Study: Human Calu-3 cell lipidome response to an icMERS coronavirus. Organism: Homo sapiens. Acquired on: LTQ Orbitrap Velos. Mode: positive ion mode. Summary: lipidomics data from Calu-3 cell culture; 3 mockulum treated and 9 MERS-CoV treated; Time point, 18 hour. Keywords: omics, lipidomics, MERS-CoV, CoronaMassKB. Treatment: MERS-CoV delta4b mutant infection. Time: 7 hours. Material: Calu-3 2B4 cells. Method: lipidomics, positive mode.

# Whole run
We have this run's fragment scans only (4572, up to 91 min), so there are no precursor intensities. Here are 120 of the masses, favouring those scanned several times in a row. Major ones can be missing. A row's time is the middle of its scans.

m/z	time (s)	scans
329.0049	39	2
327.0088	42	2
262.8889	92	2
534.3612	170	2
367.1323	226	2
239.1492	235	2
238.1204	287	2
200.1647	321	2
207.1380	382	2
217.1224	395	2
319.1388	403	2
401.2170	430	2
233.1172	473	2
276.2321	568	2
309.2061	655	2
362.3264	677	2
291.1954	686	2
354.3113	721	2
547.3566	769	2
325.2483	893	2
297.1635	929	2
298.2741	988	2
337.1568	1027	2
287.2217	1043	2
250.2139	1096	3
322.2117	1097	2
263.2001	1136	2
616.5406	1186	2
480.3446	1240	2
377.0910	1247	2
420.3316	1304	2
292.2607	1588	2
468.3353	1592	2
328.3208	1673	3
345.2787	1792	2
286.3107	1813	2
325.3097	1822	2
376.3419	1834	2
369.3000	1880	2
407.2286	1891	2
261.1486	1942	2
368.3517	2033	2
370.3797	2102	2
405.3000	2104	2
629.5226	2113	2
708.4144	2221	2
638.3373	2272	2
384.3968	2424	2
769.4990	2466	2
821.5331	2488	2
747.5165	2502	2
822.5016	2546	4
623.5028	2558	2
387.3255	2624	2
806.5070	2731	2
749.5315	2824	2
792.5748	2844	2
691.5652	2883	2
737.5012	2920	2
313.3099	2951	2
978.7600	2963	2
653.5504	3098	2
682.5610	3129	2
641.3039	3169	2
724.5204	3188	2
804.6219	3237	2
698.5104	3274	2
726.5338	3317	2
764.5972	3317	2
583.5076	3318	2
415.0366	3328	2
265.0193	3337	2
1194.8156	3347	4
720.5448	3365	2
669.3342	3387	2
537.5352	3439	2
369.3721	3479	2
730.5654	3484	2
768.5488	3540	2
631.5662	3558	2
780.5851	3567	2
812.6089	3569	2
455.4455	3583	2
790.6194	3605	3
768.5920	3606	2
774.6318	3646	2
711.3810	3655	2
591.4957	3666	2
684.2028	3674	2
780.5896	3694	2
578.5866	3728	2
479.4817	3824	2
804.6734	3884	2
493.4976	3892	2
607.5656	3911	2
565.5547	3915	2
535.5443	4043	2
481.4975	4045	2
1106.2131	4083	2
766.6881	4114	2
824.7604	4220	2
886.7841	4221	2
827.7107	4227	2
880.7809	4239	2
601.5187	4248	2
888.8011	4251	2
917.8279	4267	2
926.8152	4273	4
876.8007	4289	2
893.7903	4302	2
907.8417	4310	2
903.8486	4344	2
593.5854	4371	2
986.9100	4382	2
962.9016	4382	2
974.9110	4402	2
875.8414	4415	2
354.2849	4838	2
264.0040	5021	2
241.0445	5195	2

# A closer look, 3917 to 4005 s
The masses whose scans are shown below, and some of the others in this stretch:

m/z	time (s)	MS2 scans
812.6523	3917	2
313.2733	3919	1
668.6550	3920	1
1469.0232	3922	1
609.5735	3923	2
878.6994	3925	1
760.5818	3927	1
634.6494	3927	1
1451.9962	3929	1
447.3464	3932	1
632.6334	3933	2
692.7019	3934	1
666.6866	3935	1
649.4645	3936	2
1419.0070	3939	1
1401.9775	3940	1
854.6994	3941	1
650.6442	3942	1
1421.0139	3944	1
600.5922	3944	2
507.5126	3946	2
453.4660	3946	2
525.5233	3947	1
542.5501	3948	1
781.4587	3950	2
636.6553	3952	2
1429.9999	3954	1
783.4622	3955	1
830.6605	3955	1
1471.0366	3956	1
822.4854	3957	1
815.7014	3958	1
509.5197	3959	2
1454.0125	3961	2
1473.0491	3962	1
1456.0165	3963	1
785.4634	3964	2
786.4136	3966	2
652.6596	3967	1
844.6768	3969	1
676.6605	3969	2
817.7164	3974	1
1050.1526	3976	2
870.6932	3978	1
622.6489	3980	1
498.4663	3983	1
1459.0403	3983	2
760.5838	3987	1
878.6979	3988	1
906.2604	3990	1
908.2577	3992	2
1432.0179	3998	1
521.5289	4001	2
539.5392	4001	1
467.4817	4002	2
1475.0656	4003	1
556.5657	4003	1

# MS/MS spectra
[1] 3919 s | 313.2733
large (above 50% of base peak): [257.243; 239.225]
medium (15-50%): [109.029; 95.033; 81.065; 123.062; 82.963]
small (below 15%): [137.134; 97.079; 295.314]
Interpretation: Tentative composition C19H37O3+. A better scan would help confirm this. Much of the strong signal is not assigned to this ion.

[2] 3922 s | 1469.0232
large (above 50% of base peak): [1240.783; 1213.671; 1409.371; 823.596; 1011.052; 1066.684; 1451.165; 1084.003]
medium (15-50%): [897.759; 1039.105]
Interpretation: Tentative composition C81H148NO17P2+. A better scan would help confirm this.

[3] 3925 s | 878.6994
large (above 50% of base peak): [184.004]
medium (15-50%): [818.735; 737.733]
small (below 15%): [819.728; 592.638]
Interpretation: Tentative composition C52H97NO7P+. A better scan would help confirm this.
Fragment ions: 592.638 = C40H82NO+

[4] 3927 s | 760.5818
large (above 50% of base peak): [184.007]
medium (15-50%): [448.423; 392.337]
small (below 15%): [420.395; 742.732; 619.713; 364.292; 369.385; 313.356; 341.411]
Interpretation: A weak lead: PC 34:1, C42H82NO8P, [M+H]+. A better scan would help confirm this.
Fragment ions: 392.337 = C21H46NO5+

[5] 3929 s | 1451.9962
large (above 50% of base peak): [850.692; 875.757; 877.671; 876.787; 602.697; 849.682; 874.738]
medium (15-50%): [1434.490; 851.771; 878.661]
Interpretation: Tentative composition C81H145O17P2+. This ion alone may not settle the call. Much of the strong signal is not assigned to this ion.

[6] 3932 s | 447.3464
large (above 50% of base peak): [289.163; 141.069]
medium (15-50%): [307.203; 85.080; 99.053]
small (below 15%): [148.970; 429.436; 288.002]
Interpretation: Tentative composition C28H47O4+. A better scan would help confirm this. Much of the strong signal is not assigned to this ion.

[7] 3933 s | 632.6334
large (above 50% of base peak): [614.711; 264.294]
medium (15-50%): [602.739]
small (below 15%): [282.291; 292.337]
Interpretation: Ion formula C42H82NO2+; adduct and structure open. A better scan would help confirm this. Much of the strong signal is not assigned to this ion.

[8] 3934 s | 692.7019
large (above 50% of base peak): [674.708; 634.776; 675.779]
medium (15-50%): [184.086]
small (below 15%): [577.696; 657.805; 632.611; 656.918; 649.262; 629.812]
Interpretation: Reads as inorganic or metal-containing ion.

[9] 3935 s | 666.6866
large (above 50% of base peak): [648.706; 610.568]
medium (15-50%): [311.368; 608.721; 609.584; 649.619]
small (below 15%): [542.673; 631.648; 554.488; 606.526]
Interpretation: Reads as inorganic or metal-containing ion.

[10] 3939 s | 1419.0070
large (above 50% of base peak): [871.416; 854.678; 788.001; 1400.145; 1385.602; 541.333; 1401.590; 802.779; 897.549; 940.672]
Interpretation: Tentative composition C77H146NO17P2+. Much of the strong signal is not assigned to this ion.

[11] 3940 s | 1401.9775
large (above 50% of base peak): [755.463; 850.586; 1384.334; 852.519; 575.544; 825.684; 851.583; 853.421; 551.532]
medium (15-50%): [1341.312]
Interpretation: Tentative composition C77H143O17P2+. This ion alone may not settle the call. Much of the strong signal is not assigned to this ion.

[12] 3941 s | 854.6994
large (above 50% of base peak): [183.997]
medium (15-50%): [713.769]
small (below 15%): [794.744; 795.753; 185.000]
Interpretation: Tentative composition C50H97NO7P+. A better scan would help confirm this. Much of the strong signal is not assigned to this ion.

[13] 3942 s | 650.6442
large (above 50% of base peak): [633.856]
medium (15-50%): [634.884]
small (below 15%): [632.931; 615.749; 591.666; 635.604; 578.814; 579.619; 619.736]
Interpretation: Tentative composition C42H84NO3+.

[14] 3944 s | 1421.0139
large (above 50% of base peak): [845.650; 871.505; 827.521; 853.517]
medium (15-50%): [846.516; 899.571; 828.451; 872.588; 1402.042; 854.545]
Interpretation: Tentative composition C77H146NO17P2+. What was isolated is the M+2 isotope of that ion.

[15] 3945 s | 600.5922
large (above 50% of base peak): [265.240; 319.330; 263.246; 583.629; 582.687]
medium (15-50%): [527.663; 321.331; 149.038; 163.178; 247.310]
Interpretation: Tentative composition C37H78NO4+. A better scan would help confirm this. Much of the strong signal is not assigned to this ion.

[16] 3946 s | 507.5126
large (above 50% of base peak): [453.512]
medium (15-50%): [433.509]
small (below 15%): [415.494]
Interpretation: Tentative composition C34H67O2+. A better scan would help confirm this. Much of the strong signal is not assigned to this ion.

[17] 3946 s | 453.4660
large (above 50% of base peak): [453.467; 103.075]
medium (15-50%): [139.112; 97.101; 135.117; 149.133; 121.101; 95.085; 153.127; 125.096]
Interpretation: Tentative composition C30H61O2+.
Fragment ions: 453.467 = C30H61O2+ (precursor); 153.127 = C10H17O+; 149.133 = C11H17+; 139.112 = C9H15O+; 135.117 = C10H15+; 125.096 = C8H13O+; 121.101 = C9H13+; 103.075 = C5H11O2+; 97.101 = C7H13+; 95.085 = C7H11+

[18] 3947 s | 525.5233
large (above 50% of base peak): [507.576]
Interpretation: Tentative composition C34H69O3+. This ion alone may not settle the call. Much of the strong signal is not assigned to this ion.

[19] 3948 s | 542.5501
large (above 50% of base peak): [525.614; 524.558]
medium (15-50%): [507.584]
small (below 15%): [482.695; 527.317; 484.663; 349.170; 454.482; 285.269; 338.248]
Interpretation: Tentative composition C34H72NO3+. A better scan would help confirm this. Much of the strong signal is not assigned to this ion.

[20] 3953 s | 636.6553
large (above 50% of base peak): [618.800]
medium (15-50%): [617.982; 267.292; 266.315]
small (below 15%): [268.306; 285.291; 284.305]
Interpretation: Tentative composition C42H84NO2+. What was isolated is the M+2 isotope of that ion.

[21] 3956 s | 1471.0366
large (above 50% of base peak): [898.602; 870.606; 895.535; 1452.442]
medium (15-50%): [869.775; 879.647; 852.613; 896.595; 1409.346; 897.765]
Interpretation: Tentative composition C81H150NO17P2+. Much of the strong signal is not assigned to this ion.

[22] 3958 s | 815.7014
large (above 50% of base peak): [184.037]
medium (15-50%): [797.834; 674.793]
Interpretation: A weak lead: SM 42:1;O2, C47H96N2O6P, [M]+.
Fragment ions: 184.037 = C4H11NO5P+

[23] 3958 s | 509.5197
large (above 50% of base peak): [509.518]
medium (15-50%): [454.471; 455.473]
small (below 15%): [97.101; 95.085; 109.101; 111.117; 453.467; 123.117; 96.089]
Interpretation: Small ions: 123.117 C9H15+, 111.117 C8H15+, 109.101 C8H13+, 97.101 C7H13+, 95.085 C7H11+.

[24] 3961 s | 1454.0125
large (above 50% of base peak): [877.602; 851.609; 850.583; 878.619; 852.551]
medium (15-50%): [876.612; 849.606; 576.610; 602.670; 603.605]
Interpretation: Tentative composition C81H147O17P2+. This ion alone may not settle the call. Much of the strong signal is not assigned to this ion.

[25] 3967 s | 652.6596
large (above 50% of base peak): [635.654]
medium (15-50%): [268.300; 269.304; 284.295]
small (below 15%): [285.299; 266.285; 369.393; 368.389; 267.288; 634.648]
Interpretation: Ion formula C42H86NO3+; adduct and structure open.

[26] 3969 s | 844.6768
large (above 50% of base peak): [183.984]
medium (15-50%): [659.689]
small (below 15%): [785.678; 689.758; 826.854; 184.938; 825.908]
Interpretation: Tentative composition C48H95NO8P+. A better scan would help confirm this. Much of the strong signal is not assigned to this ion.

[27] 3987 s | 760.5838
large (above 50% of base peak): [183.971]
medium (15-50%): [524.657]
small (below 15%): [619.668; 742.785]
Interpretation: Tentative composition C42H83NO8P+. A better scan would help confirm this. Much of the strong signal is not assigned to this ion.

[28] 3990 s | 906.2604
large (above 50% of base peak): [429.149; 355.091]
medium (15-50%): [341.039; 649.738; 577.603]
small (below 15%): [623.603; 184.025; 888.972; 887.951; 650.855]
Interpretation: Reads as siloxane background ion. A better scan would help confirm this.

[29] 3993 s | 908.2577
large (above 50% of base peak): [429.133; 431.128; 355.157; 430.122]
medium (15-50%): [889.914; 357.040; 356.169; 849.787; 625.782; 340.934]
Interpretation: Reads as siloxane background ion. A better scan would help confirm this.

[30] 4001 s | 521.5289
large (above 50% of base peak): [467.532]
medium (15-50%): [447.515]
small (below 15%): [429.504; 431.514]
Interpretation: Reads as inorganic or metal-containing ion. A better scan would help confirm this.

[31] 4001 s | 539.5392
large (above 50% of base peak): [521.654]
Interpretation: Reads as inorganic or metal-containing ion. A better scan would help confirm this.

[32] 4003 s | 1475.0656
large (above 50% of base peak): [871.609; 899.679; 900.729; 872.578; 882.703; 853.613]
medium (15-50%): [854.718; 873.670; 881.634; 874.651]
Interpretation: Tentative composition C81H152NO17P2+. What was isolated is the M+2 isotope of that ion.

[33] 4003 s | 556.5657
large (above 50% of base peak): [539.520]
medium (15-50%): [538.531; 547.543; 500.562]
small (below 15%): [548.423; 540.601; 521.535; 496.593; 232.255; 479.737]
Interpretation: Tentative composition C35H74NO3+.

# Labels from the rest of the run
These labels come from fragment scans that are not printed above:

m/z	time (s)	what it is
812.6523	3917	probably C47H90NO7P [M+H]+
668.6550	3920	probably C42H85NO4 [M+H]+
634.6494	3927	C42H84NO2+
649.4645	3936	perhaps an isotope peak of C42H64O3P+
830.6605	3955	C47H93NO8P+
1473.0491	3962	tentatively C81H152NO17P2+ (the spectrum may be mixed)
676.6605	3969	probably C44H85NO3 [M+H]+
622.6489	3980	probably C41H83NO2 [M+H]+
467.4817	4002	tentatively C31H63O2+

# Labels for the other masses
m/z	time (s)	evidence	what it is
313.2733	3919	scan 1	tentatively C19H37O3+ (the spectrum may be mixed)
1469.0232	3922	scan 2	tentatively C81H148NO17P2+
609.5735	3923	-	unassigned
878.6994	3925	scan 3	tentatively C52H97NO7P+
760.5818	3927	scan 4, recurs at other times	tentatively PC 34:1, C42H82NO8P [M+H]+ (perhaps background, or a peak's tail)
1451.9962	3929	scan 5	tentatively C81H145O17P2+ (the spectrum may be mixed)
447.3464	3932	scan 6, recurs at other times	tentatively C28H47O4+ (the spectrum may be mixed) (perhaps background, or a peak's tail)
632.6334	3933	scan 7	probably C42H82NO2+ (the spectrum may be mixed)
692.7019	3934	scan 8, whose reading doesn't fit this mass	unassigned
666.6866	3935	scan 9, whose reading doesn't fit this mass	unassigned
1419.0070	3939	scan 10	tentatively C77H146NO17P2+ (the spectrum may be mixed)
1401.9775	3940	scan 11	tentatively C77H143O17P2+ (the spectrum may be mixed)
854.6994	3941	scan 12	tentatively C50H97NO7P+ (the spectrum may be mixed)
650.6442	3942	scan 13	tentatively C42H84NO3+
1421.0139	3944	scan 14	perhaps an isotope peak of C77H146NO17P2+
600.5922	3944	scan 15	tentatively C37H78NO4+ (the spectrum may be mixed)
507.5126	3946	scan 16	tentatively C34H67O2+ (the spectrum may be mixed)
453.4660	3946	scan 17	tentatively C30H61O2+
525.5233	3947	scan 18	tentatively C34H69O3+ (the spectrum may be mixed)
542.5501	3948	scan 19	tentatively C34H72NO3+ (the spectrum may be mixed)
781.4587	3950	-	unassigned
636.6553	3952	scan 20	perhaps an isotope peak of C42H84NO2+
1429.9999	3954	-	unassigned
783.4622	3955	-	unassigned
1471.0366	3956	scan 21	tentatively C81H150NO17P2+ (the spectrum may be mixed)
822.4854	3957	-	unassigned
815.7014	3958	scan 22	tentatively SM 42:1;O2, C47H96N2O6P [M]+
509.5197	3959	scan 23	unassigned
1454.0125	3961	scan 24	tentatively C81H147O17P2+ (the spectrum may be mixed)
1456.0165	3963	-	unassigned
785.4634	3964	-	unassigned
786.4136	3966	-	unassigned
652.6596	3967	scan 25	probably C42H86NO3+
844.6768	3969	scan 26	tentatively C48H95NO8P+ (the spectrum may be mixed)
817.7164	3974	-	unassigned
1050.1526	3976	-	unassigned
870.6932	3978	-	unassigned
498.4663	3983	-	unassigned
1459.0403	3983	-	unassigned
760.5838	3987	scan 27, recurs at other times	tentatively C42H83NO8P+ (the spectrum may be mixed) (perhaps background, or a peak's tail)
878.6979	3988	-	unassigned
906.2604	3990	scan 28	probably a siloxane background ion
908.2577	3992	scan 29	probably a siloxane background ion
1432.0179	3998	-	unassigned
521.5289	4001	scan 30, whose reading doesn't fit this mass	unassigned
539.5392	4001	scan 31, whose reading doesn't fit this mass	unassigned
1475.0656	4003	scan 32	perhaps an isotope peak of C81H152NO17P2+
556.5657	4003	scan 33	tentatively C35H74NO3+